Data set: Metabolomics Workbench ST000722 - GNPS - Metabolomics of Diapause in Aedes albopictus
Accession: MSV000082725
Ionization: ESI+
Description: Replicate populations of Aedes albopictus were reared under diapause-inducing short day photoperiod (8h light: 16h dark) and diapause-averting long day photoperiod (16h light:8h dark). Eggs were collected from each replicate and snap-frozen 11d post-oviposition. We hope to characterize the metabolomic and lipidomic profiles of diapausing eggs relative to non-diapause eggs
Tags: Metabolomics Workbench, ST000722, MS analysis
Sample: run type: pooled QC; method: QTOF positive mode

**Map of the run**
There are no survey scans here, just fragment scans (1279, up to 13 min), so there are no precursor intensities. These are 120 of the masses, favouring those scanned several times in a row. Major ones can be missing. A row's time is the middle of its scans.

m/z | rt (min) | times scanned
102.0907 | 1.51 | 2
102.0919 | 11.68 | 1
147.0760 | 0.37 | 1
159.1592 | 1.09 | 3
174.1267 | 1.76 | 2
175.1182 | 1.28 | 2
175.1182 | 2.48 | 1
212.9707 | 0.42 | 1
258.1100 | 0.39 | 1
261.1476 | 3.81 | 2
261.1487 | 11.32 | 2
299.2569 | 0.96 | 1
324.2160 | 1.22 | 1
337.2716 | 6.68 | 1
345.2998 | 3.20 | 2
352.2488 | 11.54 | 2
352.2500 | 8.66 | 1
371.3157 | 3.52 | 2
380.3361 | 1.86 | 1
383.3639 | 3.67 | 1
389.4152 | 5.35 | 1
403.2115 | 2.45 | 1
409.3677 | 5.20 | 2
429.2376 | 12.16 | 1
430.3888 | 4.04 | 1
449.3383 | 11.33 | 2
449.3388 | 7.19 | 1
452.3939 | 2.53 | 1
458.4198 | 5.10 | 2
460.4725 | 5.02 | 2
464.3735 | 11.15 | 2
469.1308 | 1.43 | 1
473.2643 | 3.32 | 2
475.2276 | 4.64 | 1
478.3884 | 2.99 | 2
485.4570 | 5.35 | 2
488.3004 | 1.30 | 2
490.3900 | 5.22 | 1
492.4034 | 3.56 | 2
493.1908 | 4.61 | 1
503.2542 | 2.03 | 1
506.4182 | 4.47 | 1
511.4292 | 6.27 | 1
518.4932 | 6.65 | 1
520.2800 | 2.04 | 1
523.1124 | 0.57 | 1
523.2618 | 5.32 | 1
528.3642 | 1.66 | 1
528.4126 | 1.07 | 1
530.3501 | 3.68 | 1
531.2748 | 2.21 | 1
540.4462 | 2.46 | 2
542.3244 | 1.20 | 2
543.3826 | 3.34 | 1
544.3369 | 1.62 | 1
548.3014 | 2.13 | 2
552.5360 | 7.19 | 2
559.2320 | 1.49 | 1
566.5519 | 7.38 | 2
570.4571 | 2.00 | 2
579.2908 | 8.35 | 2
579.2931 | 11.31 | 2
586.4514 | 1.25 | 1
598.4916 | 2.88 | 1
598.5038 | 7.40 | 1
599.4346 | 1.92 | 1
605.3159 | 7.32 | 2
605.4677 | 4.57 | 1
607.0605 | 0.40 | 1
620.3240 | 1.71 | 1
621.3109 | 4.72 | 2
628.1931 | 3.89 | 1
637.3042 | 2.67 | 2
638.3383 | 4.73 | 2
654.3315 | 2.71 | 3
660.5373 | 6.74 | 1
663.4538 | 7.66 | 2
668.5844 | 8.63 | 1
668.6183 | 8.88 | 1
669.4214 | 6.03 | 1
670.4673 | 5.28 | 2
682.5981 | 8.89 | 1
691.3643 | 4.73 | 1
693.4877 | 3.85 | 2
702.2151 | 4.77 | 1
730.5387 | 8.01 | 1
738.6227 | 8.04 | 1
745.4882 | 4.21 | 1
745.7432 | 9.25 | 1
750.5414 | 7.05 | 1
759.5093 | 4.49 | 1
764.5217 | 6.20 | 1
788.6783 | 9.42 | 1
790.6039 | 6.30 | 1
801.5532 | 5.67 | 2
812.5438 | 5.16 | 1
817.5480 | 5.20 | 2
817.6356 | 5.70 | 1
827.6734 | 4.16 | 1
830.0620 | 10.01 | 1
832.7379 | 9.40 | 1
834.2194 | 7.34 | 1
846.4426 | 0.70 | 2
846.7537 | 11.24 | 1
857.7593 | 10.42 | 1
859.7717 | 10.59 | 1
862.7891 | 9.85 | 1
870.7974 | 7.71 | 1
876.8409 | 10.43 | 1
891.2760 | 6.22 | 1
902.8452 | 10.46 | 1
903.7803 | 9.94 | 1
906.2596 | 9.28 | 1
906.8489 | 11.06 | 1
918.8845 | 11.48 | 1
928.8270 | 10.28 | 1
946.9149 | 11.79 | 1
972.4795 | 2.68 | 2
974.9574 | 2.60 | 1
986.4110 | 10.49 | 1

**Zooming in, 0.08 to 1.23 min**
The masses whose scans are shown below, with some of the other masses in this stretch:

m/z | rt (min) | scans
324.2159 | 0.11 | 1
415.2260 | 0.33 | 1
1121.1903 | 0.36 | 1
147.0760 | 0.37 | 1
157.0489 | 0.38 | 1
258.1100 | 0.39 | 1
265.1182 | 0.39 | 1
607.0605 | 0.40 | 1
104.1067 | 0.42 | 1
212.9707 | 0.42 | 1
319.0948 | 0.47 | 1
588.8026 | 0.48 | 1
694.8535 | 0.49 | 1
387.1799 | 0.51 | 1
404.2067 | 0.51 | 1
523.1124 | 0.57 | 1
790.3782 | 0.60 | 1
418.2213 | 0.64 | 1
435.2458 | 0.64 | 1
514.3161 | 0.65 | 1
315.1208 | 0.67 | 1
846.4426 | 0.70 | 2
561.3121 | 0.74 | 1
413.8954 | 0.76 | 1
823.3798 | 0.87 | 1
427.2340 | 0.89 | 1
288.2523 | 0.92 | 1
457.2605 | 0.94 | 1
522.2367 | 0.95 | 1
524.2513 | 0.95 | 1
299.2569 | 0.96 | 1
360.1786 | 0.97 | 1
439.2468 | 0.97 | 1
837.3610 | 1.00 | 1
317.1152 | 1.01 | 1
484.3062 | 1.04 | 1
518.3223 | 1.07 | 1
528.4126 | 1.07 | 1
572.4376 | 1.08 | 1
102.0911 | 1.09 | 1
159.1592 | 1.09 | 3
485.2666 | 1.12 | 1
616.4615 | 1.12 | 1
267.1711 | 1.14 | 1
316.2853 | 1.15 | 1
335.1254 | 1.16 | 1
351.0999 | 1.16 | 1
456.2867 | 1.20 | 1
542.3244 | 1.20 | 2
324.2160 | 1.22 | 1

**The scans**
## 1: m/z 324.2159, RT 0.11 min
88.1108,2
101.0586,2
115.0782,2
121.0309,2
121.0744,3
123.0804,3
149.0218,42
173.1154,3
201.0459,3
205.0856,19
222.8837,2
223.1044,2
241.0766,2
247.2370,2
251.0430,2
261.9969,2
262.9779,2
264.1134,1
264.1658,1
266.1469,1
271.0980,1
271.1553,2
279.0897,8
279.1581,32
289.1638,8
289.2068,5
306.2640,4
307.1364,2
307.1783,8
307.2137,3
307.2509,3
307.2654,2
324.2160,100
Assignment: Best ion formula, uncertain: C18H30NO4+. The call may need more than this one scan.
Candidates for C18H26O4 [M+NH4]+, with the chance of each:
Dipentyl phthalate, CCCCCOC(=O)c1ccccc1C(=O)OCCCCC, p=0.17
something else, p=0.83
Peaks:
101.0586 = C5H9O2+
123.0804 = C8H11O+
149.0218 = C8H5O3+
279.1581 = C16H23O4+ loss of C2H7N
324.2160 = precursor

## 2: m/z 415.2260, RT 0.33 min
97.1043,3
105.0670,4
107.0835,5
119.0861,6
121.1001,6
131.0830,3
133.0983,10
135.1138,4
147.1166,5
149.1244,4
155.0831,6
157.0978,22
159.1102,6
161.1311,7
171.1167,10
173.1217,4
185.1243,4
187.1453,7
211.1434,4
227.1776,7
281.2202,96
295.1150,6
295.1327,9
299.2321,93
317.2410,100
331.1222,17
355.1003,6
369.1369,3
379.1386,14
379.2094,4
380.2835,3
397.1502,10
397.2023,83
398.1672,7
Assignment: By mass alone: 171.1167 C13H15+, 147.1166 C11H15+, 119.0861 C9H11+. Formula candidates: C20H35N2O5S+ 0.10.

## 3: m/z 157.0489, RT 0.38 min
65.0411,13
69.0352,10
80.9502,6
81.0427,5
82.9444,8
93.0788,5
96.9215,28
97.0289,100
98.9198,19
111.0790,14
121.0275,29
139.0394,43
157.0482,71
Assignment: Likely formula C7H8O4 ([M+H]+, ion C7H9O4+). This scan alone may not settle the call.
Peaks:
97.0289 = C5H5O2+ loss of C2H4O2
121.0275 = C7H5O2+ loss of 2 H2O
139.0394 = C7H7O3+ loss of H2O
157.0482 = precursor

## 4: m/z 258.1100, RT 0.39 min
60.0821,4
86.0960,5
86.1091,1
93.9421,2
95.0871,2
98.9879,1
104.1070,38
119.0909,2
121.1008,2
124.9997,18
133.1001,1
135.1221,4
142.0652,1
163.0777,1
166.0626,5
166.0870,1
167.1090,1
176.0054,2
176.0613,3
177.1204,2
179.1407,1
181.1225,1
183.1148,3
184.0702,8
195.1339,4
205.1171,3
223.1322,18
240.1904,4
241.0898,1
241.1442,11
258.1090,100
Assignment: Best ion formula, uncertain: C8H21NO6P+.
Peaks:
86.0960 = C5H12N+ loss of C3H9O6P
104.1070 = C5H14NO+ loss of C3H7O5P
124.9997 = C2H6O4P+ loss of C6H15NO2
166.0626 = C5H13NO3P+ loss of C3H8O3
183.1148 = C7H20O3P+ loss of CHNO3
258.1090 = precursor

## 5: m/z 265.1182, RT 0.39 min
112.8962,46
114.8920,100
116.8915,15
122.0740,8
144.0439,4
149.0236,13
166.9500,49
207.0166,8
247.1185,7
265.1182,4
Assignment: Likely metal adduct ion.

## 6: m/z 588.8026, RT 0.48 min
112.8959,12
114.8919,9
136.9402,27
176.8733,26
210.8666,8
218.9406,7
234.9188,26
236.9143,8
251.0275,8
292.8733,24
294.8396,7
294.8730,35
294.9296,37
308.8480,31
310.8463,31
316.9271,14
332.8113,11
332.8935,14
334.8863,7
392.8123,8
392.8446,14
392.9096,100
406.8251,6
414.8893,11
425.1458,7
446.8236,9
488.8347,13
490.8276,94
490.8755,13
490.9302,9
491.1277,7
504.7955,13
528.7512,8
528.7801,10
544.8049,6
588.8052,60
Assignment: Likely inorganic or metal-containing ion.

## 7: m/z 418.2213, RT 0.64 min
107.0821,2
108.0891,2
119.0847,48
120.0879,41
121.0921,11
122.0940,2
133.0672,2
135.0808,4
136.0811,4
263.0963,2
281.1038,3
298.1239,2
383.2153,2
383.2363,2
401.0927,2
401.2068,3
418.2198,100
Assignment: Best ion formula, uncertain: C23H32NO6+. The call may need more than this one scan.

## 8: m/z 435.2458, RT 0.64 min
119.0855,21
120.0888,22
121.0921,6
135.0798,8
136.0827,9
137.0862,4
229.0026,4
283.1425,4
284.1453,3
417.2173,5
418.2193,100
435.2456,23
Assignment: Neutral losses: NH3 to 418.2193. By mass alone: 119.0855 C9H11+.

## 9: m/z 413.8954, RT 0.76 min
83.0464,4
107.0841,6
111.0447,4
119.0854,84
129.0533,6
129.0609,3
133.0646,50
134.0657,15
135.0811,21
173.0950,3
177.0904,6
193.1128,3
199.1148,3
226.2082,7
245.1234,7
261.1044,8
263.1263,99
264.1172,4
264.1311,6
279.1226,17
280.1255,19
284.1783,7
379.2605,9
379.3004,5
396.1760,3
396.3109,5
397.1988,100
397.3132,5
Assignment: By mass alone: 135.0811 C9H11O+, 119.0854 C9H11+.

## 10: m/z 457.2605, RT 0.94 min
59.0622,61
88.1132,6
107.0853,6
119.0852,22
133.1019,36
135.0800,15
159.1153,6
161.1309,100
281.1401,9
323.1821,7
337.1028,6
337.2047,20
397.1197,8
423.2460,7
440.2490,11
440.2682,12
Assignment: By mass alone: 133.1019 C10H13+, 119.0852 C9H11+, 107.0853 C8H11+, 88.1132 C5H14N+.

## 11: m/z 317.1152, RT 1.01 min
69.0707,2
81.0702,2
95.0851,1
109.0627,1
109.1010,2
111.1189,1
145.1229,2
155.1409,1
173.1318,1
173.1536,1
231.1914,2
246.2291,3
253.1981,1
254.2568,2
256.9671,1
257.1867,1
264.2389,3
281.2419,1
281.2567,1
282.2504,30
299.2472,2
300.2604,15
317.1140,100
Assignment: By mass alone: 145.1229 C8H17O2+, 109.1010 C8H13+, 81.0702 C6H9+, 69.0707 C5H9+.

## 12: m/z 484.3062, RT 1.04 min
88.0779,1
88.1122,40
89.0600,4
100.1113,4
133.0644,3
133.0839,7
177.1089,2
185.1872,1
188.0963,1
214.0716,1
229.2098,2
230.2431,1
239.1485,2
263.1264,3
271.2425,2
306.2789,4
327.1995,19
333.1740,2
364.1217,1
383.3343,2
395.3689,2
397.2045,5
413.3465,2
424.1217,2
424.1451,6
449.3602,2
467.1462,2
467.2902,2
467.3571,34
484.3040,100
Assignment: By mass alone: 100.1113 C6H14N+, 89.0600 C4H9O2+, 88.1122 C5H14N+.

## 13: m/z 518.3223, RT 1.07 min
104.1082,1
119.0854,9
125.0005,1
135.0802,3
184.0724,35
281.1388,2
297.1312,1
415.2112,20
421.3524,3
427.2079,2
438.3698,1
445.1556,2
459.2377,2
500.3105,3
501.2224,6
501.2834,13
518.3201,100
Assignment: Level 3: LPC 18:3 | C26H48NO7P | [M+H]+. The chain is known only by its carbons and double bonds.
Peaks:
119.0854 = C9H11+
135.0802 = C9H11O+
184.0724 = C5H15NO4P+
500.3105 = C26H47NO6P+ loss of H2O
518.3201 = precursor

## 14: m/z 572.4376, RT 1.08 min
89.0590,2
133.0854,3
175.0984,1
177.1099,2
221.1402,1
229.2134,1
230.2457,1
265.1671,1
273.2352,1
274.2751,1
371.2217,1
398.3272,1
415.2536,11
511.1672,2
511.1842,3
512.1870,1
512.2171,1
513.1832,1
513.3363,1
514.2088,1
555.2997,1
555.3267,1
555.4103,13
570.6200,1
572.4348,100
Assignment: Likely formula C28H58O10 ([M+NH4]+, ion C28H62NO10+).
Candidates for C28H58O10 [M+NH4]+, with the chance of each:
CCCCCCCCCCOCCOCCOCCOCCOCCOCCOCCOCCOCCO, p=0.52
CC(C)CCCCCCCOCCOCCOCCOCCOCCOCCOCCOCCOCCO, p=0.06
something else, p=0.42
Peaks:
89.0590 = C4H9O2+
133.0854 = C6H13O3+
230.2457 = C14H32NO+
274.2751 = C16H36NO2+
415.2536 = C18H39O10+ loss of C10H23N
555.4103 = C28H59O10+ loss of NH3
572.4348 = precursor

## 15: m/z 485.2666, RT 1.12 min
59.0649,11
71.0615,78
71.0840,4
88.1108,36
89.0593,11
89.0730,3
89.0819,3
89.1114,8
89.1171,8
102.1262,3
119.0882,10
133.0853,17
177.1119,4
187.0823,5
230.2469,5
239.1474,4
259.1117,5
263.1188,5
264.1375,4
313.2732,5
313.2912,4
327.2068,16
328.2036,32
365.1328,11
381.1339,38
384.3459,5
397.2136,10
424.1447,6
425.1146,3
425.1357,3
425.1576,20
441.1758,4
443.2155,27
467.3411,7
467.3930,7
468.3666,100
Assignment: By mass alone: 89.0593 C4H9O2+, 88.1108 C5H14N+, 71.0615 C3H7N2+.

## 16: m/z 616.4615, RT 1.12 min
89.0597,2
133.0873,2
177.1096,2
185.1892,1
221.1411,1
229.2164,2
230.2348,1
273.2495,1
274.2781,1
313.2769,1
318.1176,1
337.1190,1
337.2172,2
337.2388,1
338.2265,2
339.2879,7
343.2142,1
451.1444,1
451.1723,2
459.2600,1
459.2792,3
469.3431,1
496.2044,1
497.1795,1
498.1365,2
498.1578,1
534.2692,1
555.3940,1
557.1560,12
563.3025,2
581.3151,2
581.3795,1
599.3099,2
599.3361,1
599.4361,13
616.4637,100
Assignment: Neutral losses: NH3 to 599.4361. By mass alone: 89.0597 C4H9O2+.

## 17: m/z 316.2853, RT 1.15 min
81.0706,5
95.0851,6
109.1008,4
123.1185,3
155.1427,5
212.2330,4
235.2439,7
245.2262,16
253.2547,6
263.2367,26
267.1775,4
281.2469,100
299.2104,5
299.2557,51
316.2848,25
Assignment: Likely formula C18H34O3 ([M+NH4]+, ion C18H38NO3+).
Candidates for C18H34O3 [M+NH4]+, with the chance of each:
10-Oxooctadecanoic acid, CCCCCCCCC(=O)CCCCCCCCC(=O)O, p=0.19
FA 18:1+1O, CCCCCCCCC1OC1CCCCCCCC(=O)O, p=0.13
9-Oxooctadecanoic acid, CCCCCCCCCC(=O)CCCCCCCC(=O)O, p=0.10
8-oxo-octadecanoic acid, CCCCCCCCCCC(=O)CCCCCCC(=O)O, p=0.03
12-Oxooctadecanoic acid, CCCCCCC(=O)CCCCCCCCCCC(=O)O, p=0.03
something else, p=0.52
Peaks:
81.0706 = C6H9+
95.0851 = C7H11+
155.1427 = C10H19O+ loss of C8H19NO2
245.2262 = C18H29+
263.2367 = C18H31O+ loss of 2 H2O + NH3
281.2469 = C18H33O2+ loss of H2O + NH3
299.2557 = C18H35O3+ loss of NH3
316.2848 = precursor

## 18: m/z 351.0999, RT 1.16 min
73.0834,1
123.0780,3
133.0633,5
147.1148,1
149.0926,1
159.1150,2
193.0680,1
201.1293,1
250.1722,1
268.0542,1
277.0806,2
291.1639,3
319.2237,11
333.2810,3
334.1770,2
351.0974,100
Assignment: The ion is C19H20KO4+. This ion alone may not settle the call.

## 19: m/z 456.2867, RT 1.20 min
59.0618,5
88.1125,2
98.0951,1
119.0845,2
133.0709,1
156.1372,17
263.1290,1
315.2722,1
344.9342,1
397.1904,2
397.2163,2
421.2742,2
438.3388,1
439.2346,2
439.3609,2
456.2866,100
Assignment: By mass alone: 98.0951 C6H12N+, 88.1125 C5H14N+.

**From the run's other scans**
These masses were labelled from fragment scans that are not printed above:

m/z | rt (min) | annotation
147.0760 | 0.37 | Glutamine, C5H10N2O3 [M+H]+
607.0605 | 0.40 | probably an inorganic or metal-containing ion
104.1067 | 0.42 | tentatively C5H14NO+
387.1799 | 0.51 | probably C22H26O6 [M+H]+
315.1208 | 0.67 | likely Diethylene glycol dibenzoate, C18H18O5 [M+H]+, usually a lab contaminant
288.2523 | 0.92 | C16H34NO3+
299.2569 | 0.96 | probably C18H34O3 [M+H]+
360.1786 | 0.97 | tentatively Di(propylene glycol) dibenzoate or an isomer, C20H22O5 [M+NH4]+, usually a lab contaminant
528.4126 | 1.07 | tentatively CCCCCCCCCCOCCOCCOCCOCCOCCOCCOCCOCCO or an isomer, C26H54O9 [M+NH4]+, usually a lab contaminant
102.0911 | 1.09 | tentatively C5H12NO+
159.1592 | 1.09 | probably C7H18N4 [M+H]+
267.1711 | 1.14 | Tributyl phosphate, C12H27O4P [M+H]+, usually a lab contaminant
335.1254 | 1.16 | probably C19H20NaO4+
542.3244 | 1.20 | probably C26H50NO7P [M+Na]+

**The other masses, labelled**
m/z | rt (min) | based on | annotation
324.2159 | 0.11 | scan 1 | tentatively C18H30NO4+
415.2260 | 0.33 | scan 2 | no label
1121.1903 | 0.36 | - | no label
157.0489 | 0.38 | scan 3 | probably C7H8O4 [M+H]+
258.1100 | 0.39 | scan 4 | tentatively C8H21NO6P+
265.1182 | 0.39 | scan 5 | probably a metal adduct ion
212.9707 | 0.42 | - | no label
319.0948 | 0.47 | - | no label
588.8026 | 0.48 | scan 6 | probably an inorganic or metal-containing ion
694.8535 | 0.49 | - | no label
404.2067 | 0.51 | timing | probably [M+NH4]+ of the molecule that gives 387.1799 (C22H26O6)
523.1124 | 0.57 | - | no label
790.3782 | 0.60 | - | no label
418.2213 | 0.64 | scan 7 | tentatively C23H32NO6+
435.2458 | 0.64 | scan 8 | no label
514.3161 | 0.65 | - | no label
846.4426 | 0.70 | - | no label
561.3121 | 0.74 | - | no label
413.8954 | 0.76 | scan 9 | no label
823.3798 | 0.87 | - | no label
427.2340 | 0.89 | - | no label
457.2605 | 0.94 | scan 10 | no label
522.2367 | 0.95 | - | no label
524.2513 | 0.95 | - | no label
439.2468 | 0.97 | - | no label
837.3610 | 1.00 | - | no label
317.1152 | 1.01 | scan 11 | no label
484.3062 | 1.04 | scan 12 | no label
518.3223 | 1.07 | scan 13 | LPC 18:3, C26H48NO7P [M+H]+
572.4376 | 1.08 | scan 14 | probably C28H58O10 [M+NH4]+
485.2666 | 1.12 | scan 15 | no label
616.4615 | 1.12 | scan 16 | no label
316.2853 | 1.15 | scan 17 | probably C18H34O3 [M+NH4]+
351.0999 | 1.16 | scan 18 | probably C19H20KO4+
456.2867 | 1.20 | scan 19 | no label
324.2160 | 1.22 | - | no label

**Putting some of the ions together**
- At 0.51 min, 2 masses probably come from one molecule, C22H26O6: 387.1799 [M+H]+ and 404.2067 [M+NH4]+.